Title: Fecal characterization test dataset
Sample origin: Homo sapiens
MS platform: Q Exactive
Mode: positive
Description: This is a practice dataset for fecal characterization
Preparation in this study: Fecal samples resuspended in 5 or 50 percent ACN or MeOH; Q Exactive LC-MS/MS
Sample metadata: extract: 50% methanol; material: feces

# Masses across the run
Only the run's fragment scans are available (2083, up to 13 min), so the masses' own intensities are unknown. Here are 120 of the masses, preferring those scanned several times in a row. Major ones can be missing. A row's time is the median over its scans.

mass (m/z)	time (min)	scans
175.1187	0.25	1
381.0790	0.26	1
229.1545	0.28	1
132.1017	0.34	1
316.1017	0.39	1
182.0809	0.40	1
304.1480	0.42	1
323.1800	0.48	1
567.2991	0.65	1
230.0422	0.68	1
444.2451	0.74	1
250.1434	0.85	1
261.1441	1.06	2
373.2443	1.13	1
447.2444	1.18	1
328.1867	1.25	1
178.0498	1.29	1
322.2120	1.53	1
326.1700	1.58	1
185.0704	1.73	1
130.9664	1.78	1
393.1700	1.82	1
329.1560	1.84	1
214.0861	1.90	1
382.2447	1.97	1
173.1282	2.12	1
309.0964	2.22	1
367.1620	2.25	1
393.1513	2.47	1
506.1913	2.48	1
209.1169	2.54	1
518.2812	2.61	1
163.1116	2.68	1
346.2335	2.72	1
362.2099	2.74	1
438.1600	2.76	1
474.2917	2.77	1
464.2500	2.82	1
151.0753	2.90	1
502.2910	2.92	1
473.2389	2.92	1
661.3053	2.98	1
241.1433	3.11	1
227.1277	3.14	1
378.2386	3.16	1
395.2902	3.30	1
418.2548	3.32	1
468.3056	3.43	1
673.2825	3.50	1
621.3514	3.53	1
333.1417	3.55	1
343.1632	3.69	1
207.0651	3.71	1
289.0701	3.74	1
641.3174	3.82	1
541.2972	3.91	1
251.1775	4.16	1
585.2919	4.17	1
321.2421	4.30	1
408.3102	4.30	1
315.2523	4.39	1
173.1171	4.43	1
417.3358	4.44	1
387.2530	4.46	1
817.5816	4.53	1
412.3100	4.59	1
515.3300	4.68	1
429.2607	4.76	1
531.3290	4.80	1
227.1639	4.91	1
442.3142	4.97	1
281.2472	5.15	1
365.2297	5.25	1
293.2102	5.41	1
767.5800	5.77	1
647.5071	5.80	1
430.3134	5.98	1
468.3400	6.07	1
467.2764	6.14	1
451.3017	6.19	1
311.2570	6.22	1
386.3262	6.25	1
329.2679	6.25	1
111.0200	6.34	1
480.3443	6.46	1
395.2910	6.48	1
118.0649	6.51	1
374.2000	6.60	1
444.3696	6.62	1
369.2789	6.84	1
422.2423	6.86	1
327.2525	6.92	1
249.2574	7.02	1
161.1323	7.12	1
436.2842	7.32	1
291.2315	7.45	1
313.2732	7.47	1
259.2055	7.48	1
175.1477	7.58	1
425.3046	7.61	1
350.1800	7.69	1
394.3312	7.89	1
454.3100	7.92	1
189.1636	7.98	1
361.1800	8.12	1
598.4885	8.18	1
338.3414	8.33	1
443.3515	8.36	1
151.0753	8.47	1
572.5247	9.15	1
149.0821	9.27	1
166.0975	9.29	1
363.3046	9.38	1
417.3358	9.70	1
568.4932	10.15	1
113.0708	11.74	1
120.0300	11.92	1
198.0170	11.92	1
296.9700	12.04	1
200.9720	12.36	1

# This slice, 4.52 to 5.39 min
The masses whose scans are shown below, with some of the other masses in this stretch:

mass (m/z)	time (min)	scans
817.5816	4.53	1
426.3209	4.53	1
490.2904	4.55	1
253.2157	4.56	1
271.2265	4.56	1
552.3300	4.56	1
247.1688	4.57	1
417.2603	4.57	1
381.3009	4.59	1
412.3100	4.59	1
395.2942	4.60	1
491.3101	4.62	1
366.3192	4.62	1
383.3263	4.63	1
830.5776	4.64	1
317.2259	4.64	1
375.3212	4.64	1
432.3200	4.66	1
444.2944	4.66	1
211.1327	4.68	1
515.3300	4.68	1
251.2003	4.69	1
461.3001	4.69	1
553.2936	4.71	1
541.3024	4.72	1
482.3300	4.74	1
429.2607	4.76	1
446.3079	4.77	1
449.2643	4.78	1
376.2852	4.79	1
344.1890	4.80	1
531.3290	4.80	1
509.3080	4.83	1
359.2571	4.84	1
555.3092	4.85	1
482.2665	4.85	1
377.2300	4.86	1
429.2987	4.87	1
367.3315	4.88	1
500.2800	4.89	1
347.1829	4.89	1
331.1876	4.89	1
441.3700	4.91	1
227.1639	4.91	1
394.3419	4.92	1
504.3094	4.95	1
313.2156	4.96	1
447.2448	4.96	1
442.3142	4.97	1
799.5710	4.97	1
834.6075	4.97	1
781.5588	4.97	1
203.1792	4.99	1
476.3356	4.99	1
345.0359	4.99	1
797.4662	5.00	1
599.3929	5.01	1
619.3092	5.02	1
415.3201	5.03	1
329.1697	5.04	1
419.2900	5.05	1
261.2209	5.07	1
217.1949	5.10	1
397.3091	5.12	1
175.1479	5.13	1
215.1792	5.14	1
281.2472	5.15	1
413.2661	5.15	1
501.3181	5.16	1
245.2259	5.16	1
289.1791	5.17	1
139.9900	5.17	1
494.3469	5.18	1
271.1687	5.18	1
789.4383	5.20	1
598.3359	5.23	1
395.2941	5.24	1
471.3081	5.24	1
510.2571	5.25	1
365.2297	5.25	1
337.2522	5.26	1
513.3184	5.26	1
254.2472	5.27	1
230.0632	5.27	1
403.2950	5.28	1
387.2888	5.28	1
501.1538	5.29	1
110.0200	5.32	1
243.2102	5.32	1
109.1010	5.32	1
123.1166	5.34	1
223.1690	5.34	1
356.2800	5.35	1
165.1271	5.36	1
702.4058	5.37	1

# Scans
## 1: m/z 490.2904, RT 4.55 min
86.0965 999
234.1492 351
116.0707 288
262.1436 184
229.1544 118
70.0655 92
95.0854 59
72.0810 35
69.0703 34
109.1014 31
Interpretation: Tentative composition C26H40N3O6+. (p = 0.86).
Peak formulas, by exact mass: 70.0655 = C4H8N+; 86.0965 = C5H12N+; 95.0854 = C7H11+; 116.0707 = C5H10NO2+; 229.1544 = C11H21N2O3+; 234.1492 = C14H20NO2+; 262.1436 = C15H20NO3+

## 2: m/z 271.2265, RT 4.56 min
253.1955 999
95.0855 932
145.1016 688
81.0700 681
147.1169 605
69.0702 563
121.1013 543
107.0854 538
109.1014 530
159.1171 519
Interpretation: Tentative composition C16H31O3+. (p = 0.66).
Peak formulas, by exact mass: 69.0702 = C5H9+; 81.0700 = C6H9+ (C10H22O3 lost); 95.0855 = C7H11+ (C9H20O3 lost); 107.0854 = C8H11+; 109.1014 = C8H13+ (C8H18O3 lost); 121.1013 = C9H13+; 145.1016 = C11H13+; 147.1169 = C11H15+

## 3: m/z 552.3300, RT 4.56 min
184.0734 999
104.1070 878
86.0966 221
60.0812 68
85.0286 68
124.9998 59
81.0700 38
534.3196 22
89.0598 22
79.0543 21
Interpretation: Tentatively the lipid LPC 18:2;O2 (C26H50NO9P, [M+H]+). (p = 0.90).
Peak formulas, by exact mass: 60.0812 = C3H10N+; 85.0286 = C4H5O2+; 86.0966 = C5H12N+; 104.1070 = C5H14NO+; 124.9998 = C2H6O4P+; 184.0734 = C5H15NO4P+

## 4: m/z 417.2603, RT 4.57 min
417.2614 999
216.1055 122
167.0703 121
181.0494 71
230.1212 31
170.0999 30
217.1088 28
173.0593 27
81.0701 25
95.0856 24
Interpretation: Tentative composition C23H38NaO5+. (p = 0.54).
Peak formulas, by exact mass: 81.0701 = C6H9+; 95.0856 = C7H11+; 167.0703 = C9H11O3+; 173.0593 = C11H9O2+; 181.0494 = C9H9O4+; 417.2614 = precursor

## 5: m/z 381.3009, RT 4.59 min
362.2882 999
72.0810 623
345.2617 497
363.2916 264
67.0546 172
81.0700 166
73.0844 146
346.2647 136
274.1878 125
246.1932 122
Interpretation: Fragments with one fitting formula: 81.0700 C6H9+, 72.0810 C4H10N+, 67.0546 C5H7+.

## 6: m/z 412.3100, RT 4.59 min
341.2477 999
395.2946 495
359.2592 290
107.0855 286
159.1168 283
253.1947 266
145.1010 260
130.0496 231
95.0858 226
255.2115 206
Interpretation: Fragments with one fitting formula: 159.1168 C12H15+, 145.1010 C11H13+, 130.0496 C5H8NO3+, 107.0855 C8H11+, 95.0858 C7H11+.

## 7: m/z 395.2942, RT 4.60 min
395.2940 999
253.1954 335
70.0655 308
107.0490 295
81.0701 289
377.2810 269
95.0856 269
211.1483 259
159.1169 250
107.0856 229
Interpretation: Fragments with one fitting formula: 159.1169 C12H15+, 107.0856 C8H11+, 107.0490 C7H7O+, 95.0856 C7H11+, 81.0701 C6H9+, 70.0655 C4H8N+. Commonly read as 70.0655 (proline immonium), though other structures fit.

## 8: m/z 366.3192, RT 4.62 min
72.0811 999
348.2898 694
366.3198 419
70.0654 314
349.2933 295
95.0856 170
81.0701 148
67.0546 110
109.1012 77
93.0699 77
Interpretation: Tentatively the lipid FA 18:3;O amide of putrescine (C22H40N2O2, [M+H]+). What was isolated is the M+1 isotope of that ion. (p = 0.54)

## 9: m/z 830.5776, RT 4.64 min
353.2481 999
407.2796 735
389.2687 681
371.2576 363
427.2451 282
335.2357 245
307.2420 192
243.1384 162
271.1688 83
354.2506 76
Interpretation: [2M+NH4]+ of C24H38O5; a weak lead is 3-Dehydrocholic acid, CC(CCC(=O)O)C1CCC2C3C(O)CC4CC(=O)CCC4(C)C3CC(O)C12C or something close to it. This ion alone may not settle the call. (p = 0.60).
Peak formulas, by exact mass: 243.1384 = C16H19O2+; 271.1688 = C18H23O2+; 307.2420 = C23H31+; 335.2357 = C24H31O+; 353.2481 = C24H33O2+; 371.2576 = C24H35O3+; 389.2687 = C24H37O4+; 407.2796 = C24H39O5+

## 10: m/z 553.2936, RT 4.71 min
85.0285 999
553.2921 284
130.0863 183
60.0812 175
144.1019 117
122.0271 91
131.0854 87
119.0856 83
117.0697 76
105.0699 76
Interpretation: Formula candidates: C28H45N2O7S+, score 0.51. If C28H45N2O7S+: fragment formulas: 144.1019 C7H14NO2+, 131.0854 C10H11+, 130.0863 C6H12NO2+, 122.0271 C3H8NO2S+, 119.0856 C9H11+, 117.0697 C9H9+, 105.0699 C8H9+, 85.0285 C4H5O2+, 60.0812 C3H10N+.

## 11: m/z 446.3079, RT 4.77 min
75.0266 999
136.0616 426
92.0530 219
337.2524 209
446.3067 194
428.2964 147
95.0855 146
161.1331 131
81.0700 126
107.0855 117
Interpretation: Tentative composition C27H44NO2S+. (p = 0.72).
Peak formulas, by exact mass: 75.0266 = C3H7S+; 81.0700 = C6H9+; 92.0530 = C3H10NS+; 95.0855 = C7H11+; 107.0855 = C8H11+; 161.1331 = C12H17+; 337.2524 = C24H33O+; 428.2964 = C27H42NOS+ (H2O lost); 446.3067 = precursor
Possible structures (probability): 17% CSCCNC(=O)CCC(C)C1CCC2C3C(O)C(O)C4CC(O)CCC4(C)C3CCC12C as [M+H-2H2O]+; 6% CSCCNC(=O)CCC(C)C1CCC2C3C(O)CC4CC(=O)CCC4(C)C3CCC12C as [M+H-H2O]+ (in silico); 77% not listed

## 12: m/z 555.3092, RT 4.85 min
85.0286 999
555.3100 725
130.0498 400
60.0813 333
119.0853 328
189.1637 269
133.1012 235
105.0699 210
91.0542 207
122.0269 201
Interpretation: Formula candidates: C28H47N2O7S+, score 0.60. If C28H47N2O7S+: assigned ions: 189.1637 C14H21+, 133.1012 C10H13+, 130.0498 C5H8NO3+, 122.0269 C3H8NO2S+, 119.0853 C9H11+, 105.0699 C8H9+, 91.0542 C7H7+, 85.0286 C4H5O2+, 60.0813 C3H10N+.

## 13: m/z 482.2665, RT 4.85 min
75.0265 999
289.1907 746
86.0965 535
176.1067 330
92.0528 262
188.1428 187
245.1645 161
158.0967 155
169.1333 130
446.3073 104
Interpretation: Fragments with one fitting formula: 169.1333 C9H17N2O+, 158.0967 C11H12N+, 86.0965 C5H12N+. Commonly read as 86.0965 (leucine or isoleucine immonium), though other structures fit.

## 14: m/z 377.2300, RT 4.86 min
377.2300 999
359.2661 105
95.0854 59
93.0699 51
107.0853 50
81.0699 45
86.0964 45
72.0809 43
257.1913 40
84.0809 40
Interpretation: Fragments with one fitting formula: 107.0853 C8H11+, 95.0854 C7H11+, 93.0699 C7H9+, 86.0964 C5H12N+, 84.0809 C5H10N+, 81.0699 C6H9+, 72.0809 C4H10N+. Commonly read as 86.0964 (leucine or isoleucine immonium), 84.0809 (lysine or pipecolate immonium), though other structures fit.

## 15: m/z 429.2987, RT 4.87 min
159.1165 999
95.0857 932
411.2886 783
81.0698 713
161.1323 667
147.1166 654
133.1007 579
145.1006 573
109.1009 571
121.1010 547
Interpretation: Precursor loses H2O to 411.2886. Fragments with one fitting formula: 161.1323 C12H17+, 159.1165 C12H15+, 147.1166 C11H15+, 145.1006 C11H13+, 133.1007 C10H13+, 121.1010 C9H13+, 109.1009 C8H13+, 95.0857 C7H11+, 81.0698 C6H9+.

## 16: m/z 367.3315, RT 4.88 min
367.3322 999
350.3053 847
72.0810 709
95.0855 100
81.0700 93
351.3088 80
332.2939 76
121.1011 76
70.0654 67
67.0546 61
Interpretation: Tentatively the lipid FA 18:2;O amide of putrescine (C22H42N2O2, [M+H]+). (p = 0.70).
Peak formulas, by exact mass: 67.0546 = C5H7+; 70.0654 = C4H8N+; 72.0810 = C4H10N+; 81.0700 = C6H9+; 95.0855 = C7H11+; 121.1011 = C9H13+; 332.2939 = C22H38NO+ (H2O + NH3 lost); 350.3053 = C22H40NO2+ (NH3 lost); 367.3322 = precursor

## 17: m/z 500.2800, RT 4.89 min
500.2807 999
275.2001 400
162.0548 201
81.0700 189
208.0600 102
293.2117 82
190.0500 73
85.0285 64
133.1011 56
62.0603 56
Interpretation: Likely formula C27H43NO4S ([M+Na]+, ion C27H43NNaO4S+). This ion alone may not settle the call. (p = 0.83).
Peak formulas, by exact mass: 62.0603 = C2H8NO+; 81.0700 = C6H9+; 85.0285 = C4H5O2+; 133.1011 = C10H13+; 162.0548 = C9H8NO2+; 208.0600 = C10H10NO4+; 275.2001 = C18H27O2+; 293.2117 = C18H29O3+; 500.2807 = precursor

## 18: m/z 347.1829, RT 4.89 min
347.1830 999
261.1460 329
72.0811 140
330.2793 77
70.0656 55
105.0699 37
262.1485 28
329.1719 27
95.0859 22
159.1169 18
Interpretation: Fragments with one fitting formula: 159.1169 C12H15+, 105.0699 C8H9+, 95.0859 C7H11+, 72.0811 C4H10N+, 70.0656 C4H8N+. Commonly read as 70.0656 (proline immonium), though other structures fit.

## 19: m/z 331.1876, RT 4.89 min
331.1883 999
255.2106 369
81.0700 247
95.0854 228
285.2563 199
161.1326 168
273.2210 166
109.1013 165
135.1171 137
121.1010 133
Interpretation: Fragments with one fitting formula: 161.1326 C12H17+, 135.1171 C10H15+, 121.1010 C9H13+, 109.1013 C8H13+, 95.0854 C7H11+, 81.0700 C6H9+.

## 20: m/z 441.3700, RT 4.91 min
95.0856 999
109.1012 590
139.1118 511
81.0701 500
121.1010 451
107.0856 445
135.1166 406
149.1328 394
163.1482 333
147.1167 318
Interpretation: Fragments with one fitting formula: 163.1482 C12H19+, 149.1328 C11H17+, 147.1167 C11H15+, 139.1118 C9H15O+, 135.1166 C10H15+, 121.1010 C9H13+, 109.1012 C8H13+, 107.0856 C8H11+, 95.0856 C7H11+, 81.0701 C6H9+.

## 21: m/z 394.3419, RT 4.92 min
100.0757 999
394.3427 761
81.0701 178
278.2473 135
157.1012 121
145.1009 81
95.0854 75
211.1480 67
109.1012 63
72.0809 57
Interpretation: Likely formula C23H43N3O2 ([M+H]+, ion C23H44N3O2+). A better scan would help confirm this. (p = 0.73).
Peak formulas, by exact mass: 72.0809 = C4H10N+; 81.0701 = C6H9+; 95.0854 = C7H11+; 100.0757 = C5H10NO+; 109.1012 = C8H13+; 145.1009 = C11H13+; 157.1012 = C12H13+; 211.1480 = C16H19+; 278.2473 = C18H32NO+ (C5H12N2O lost); 394.3427 = precursor
Possible structures for C23H43N3O2 [M+H]+ (probability): 12% CCCCCC=CCC=CCCCC(=O)NCCCCNCCCNC(C)=O (in silico); 88% not listed

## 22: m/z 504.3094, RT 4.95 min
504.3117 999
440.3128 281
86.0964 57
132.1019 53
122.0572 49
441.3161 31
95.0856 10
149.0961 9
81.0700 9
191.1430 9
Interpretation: Fragments with one fitting formula: 132.1019 C6H14NO2+, 86.0964 C5H12N+. Commonly read as 86.0964 (leucine or isoleucine immonium), though other structures fit.

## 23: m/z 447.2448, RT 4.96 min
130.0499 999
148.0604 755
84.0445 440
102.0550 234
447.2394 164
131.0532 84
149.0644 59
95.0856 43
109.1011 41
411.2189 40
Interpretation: Fragments with one fitting formula: 148.0604 C5H10NO4+, 130.0499 C5H8NO3+, 102.0550 C4H8NO2+, 84.0445 C4H6NO+. Commonly read as 84.0445 (glutamate or glutamine fragment), though other structures fit.

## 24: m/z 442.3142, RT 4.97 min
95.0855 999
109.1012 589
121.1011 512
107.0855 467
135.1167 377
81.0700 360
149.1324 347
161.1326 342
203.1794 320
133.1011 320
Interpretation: Ion formula C24H44NO6+; adduct and structure open. A better scan would help confirm this. (p = 0.91).
Peak formulas, by exact mass: 81.0700 = C6H9+; 95.0855 = C7H11+; 107.0855 = C8H11+; 109.1012 = C8H13+; 121.1011 = C9H13+; 133.1011 = C10H13+; 135.1167 = C10H15+; 149.1324 = C11H17+; 161.1326 = C12H17+; 203.1794 = C15H23+

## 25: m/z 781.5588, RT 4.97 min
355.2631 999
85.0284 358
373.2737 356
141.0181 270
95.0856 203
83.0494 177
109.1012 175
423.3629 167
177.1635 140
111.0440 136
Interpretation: Tentative composition C48H77O8+. A better scan would help confirm this. (p = 0.70).
Peak formulas, by exact mass: 83.0494 = C5H7O+; 85.0284 = C4H5O2+; 95.0856 = C7H11+; 109.1012 = C8H13+; 111.0440 = C6H7O2+; 141.0181 = C6H5O4+; 177.1635 = C13H21+; 355.2631 = C24H35O2+; 373.2737 = C24H37O3+; 423.3629 = C30H47O+

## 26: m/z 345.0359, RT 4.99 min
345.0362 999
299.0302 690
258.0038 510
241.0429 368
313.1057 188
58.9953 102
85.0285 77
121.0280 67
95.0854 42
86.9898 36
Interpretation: Likely formula C16H12N2O3S2 ([M+H]+, ion C16H13N2O3S2+). (p = 0.90).
Peak formulas, by exact mass: 58.9953 = C2H3S+; 85.0285 = C4H5O2+; 86.9898 = C3H3OS+; 121.0280 = C7H5O2+; 241.0429 = C13H9N2OS+ (C3H4O2S lost); 258.0038 = C13H8NOS2+ (C3H5NO2 lost); 299.0302 = C15H11N2OS2+ (CH2O2 lost); 345.0362 = precursor
Possible structures for C16H12N2O3S2 [M+H]+ (probability): 8% O=C(O)C1CSC(C2=NC3=CC(C=c4cc(O)ccc4=C3)S2)=N1; 5% COc1ccc2c(ccc3nc(C4=NC(C(=O)O)CS4)sc32)c1 (in silico); 87% not listed

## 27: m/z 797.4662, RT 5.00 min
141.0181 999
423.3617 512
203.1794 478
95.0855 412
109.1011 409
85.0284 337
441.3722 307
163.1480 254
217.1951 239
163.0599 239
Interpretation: [M+H]+ of C42H68O14; a weak lead is Soyasaponin III, CC1(C)CC(O)C2(C)CCC3(C)C(=CCC4C5(C)CCC(OC6OC(C(=O)O)C(O)C(O)C6OC6OC(CO)C(O)C(O)C6O)C(C)(CO)C5CCC43C)C2C1 or something close to it. (p = 0.52).
Peak formulas, by exact mass: 85.0284 = C4H5O2+; 95.0855 = C7H11+; 109.1011 = C8H13+; 141.0181 = C6H5O4+; 163.0599 = C6H11O5+; 163.1480 = C12H19+; 203.1794 = C15H23+; 217.1951 = C16H25+; 423.3617 = C30H47O+; 441.3722 = C30H49O2+
Possible structures for C42H68O14 [M+H]+ (probability): 29% Soyasaponin III, CC1(C)CC(O)C2(C)CCC3(C)C(=CCC4C5(C)CCC(OC6OC(C(=O)O)C(O)C(O)C6OC6OC(CO)C(O)C(O)C6O)C(C)(CO)C5CCC43C)C2C1; 71% not listed

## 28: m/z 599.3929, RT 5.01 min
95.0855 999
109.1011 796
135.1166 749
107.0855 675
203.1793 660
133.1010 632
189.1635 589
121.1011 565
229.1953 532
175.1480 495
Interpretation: [M+H-2H2O]+ of C36H58O9; a weak lead is soyasapogenol B 3-O-beta-glucuronide, CC1(C)CC(O)C2(C)CCC3(C)C(=CCC4C5(C)CCC(OC6OC(C(=O)O)C(O)C(O)C6O)C(C)(CO)C5CCC43C)C2C1 or something close to it. (p = 0.50).
Peak formulas, by exact mass: 95.0855 = C7H11+; 107.0855 = C8H11+; 109.1011 = C8H13+; 121.1011 = C9H13+; 133.1010 = C10H13+; 135.1166 = C10H15+; 175.1480 = C13H19+; 189.1635 = C14H21+; 203.1793 = C15H23+; 229.1953 = C17H25+
Possible structures for C36H58O9 [M+H-2H2O]+ (probability): 24% soyasapogenol B 3-O-beta-glucuronide, CC1(C)CC(O)C2(C)CCC3(C)C(=CCC4C5(C)CCC(OC6OC(C(=O)O)C(O)C(O)C6O)C(C)(CO)C5CCC43C)C2C1; 76% not listed

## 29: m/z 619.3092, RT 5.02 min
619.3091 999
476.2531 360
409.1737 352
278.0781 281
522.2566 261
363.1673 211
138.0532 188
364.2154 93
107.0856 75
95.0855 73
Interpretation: Likely formula C32H44N4O7 ([M+Na]+, ion C32H44N4NaO7+). A better scan would help confirm this. (p = 0.80).
Peak formulas, by exact mass: 95.0855 = C7H11+; 107.0856 = C8H11+; 138.0532 = C5H9NNaO2+; 409.1737 = C21H26N2NaO5+; 522.2566 = C27H37N3NaO6+ (C5H7NO lost); 619.3091 = precursor

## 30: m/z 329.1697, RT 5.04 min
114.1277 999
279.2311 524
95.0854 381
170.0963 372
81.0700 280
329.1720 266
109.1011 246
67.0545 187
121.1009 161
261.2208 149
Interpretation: Fragments with one fitting formula: 170.0963 C12H12N+, 121.1009 C9H13+, 114.1277 C7H16N+, 109.1011 C8H13+, 95.0854 C7H11+, 81.0700 C6H9+, 67.0545 C5H7+.

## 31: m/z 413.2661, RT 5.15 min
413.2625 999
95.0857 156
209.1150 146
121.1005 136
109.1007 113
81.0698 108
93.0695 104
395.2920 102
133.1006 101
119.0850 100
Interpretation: Fragments with one fitting formula: 133.1006 C10H13+, 121.1005 C9H13+, 119.0850 C9H11+, 109.1007 C8H13+, 95.0857 C7H11+, 93.0695 C7H9+, 81.0698 C6H9+.

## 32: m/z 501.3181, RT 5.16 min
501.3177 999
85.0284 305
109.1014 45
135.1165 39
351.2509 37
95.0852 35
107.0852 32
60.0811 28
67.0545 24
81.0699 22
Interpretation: Tentative composition C28H46NaO6+. (p = 0.53).
Peak formulas, by exact mass: 67.0545 = C5H7+; 81.0699 = C6H9+; 85.0284 = C4H5O2+; 95.0852 = C7H11+; 107.0852 = C8H11+; 109.1014 = C8H13+; 135.1165 = C10H15+; 351.2509 = C19H36NaO4+ (C9H10O2 lost); 501.3177 = precursor

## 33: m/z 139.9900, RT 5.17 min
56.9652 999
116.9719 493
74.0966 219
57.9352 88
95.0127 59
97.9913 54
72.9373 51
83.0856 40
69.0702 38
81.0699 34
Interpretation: Likely inorganic or metal-containing ion. (p = 0.80)

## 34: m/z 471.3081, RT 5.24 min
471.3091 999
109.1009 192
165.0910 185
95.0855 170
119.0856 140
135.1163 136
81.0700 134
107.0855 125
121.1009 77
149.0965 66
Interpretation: Fragments with one fitting formula: 149.0965 C10H13O+, 135.1163 C10H15+, 121.1009 C9H13+, 119.0856 C9H11+, 109.1009 C8H13+, 107.0855 C8H11+, 95.0855 C7H11+, 81.0700 C6H9+.

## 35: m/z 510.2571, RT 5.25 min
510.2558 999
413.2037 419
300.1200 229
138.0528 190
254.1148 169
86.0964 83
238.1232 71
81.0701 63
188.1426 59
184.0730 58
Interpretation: Likely formula C26H37N3O6 ([M+Na]+, ion C26H37N3NaO6+). (p = 0.75).
Peak formulas, by exact mass: 81.0701 = C6H9+; 86.0964 = C5H12N+; 138.0528 = C5H9NNaO2+; 188.1426 = C13H18N+; 238.1232 = C16H16NO+; 254.1148 = C14H17NNaO2+; 413.2037 = C21H30N2NaO5+ (C5H7NO lost); 510.2558 = precursor

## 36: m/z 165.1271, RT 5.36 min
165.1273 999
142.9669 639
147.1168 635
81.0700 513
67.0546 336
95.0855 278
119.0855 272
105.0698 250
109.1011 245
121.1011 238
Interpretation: Ion formula C11H17O+; adduct and structure open. (p = 1.00).
Peak formulas, by exact mass: 67.0546 = C5H7+ (C6H10O lost); 81.0700 = C6H9+ (C5H8O lost); 95.0855 = C7H11+ (C4H6O lost); 105.0698 = C8H9+ (C3H8O lost); 109.1011 = C8H13+ (C3H4O lost); 119.0855 = C9H11+ (C2H6O lost); 121.1011 = C9H13+ (C2H4O lost); 147.1168 = C11H15+ (H2O lost); 165.1273 = precursor

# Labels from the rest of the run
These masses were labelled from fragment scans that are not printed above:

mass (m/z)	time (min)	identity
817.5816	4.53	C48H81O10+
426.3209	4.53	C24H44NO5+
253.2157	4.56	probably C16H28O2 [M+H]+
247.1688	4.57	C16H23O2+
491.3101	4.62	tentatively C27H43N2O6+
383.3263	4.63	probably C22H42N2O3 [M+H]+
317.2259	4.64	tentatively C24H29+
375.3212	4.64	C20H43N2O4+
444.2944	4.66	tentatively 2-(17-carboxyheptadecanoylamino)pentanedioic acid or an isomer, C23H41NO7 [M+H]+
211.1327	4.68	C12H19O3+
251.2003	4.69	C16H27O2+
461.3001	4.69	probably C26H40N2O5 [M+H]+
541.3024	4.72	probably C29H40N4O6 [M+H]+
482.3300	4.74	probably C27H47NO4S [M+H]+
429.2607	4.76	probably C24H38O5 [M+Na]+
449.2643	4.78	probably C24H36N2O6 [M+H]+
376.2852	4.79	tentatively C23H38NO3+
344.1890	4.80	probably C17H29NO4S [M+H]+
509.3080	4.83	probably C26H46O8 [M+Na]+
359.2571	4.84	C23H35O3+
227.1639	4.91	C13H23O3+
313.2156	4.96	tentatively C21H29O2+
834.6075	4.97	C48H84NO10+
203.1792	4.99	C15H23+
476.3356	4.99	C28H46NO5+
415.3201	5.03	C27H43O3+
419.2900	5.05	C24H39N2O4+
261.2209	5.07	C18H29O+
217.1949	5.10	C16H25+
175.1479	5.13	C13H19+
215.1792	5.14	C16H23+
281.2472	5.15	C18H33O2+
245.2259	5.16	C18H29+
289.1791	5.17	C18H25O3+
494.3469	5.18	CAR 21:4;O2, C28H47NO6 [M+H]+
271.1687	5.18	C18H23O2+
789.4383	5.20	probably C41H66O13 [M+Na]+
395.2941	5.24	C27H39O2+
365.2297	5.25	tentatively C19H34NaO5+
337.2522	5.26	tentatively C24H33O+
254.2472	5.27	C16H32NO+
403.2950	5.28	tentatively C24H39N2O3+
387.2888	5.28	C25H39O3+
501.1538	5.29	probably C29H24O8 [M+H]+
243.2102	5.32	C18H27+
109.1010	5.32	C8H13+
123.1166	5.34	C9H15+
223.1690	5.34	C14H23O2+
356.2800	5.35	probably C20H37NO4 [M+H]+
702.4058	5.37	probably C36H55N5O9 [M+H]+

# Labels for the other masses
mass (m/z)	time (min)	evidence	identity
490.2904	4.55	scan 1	tentatively C26H40N3O6+
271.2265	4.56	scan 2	tentatively C16H31O3+
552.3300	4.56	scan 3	tentatively LPC 18:2;O2, C26H50NO9P [M+H]+
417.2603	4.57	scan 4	tentatively C23H38NaO5+
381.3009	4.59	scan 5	no label
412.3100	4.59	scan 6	no label
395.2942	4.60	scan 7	no label
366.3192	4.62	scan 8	perhaps an isotope peak of C22H41N2O2+
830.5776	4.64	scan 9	tentatively 3-Dehydrocholic acid or an isomer, C24H38O5 [2M+NH4]+
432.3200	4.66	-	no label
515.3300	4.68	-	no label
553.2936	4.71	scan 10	no label
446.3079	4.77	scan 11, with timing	probably [M+H-2H2O]+ of the molecule that gives 482.3300 (C27H47NO4S)
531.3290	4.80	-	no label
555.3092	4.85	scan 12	no label
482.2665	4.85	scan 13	no label
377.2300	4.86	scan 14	no label
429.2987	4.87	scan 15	no label
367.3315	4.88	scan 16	tentatively FA 18:2;O amide of putrescine, C22H42N2O2 [M+H]+
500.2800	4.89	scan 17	probably C27H43NO4S [M+Na]+
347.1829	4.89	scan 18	no label
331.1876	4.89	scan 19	no label
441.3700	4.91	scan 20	no label
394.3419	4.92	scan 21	probably C23H43N3O2 [M+H]+
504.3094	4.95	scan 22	no label
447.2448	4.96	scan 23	no label
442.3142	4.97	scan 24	probably C24H44NO6+
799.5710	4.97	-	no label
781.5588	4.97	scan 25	tentatively C48H77O8+
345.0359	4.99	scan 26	probably C16H12N2O3S2 [M+H]+
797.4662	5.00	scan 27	tentatively Soyasaponin III or an isomer, C42H68O14 [M+H]+
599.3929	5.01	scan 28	tentatively soyasapogenol B 3-O-beta-glucuronide or an isomer, C36H58O9 [M+H-2H2O]+
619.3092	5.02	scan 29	probably C32H44N4O7 [M+Na]+
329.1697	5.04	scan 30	no label
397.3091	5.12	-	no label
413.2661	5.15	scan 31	no label
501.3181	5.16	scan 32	tentatively C28H46NaO6+
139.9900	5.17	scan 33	probably an inorganic or metal-containing ion
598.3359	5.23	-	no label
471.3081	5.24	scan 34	no label
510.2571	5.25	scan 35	probably C26H37N3O6 [M+Na]+
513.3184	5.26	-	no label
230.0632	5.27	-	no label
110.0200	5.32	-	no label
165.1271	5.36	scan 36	C11H17O+

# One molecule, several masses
- At 4.74 min, 2 masses probably come from one molecule, C27H47NO4S: 482.3300 [M+H]+ and 446.3079 [M+H-2H2O]+.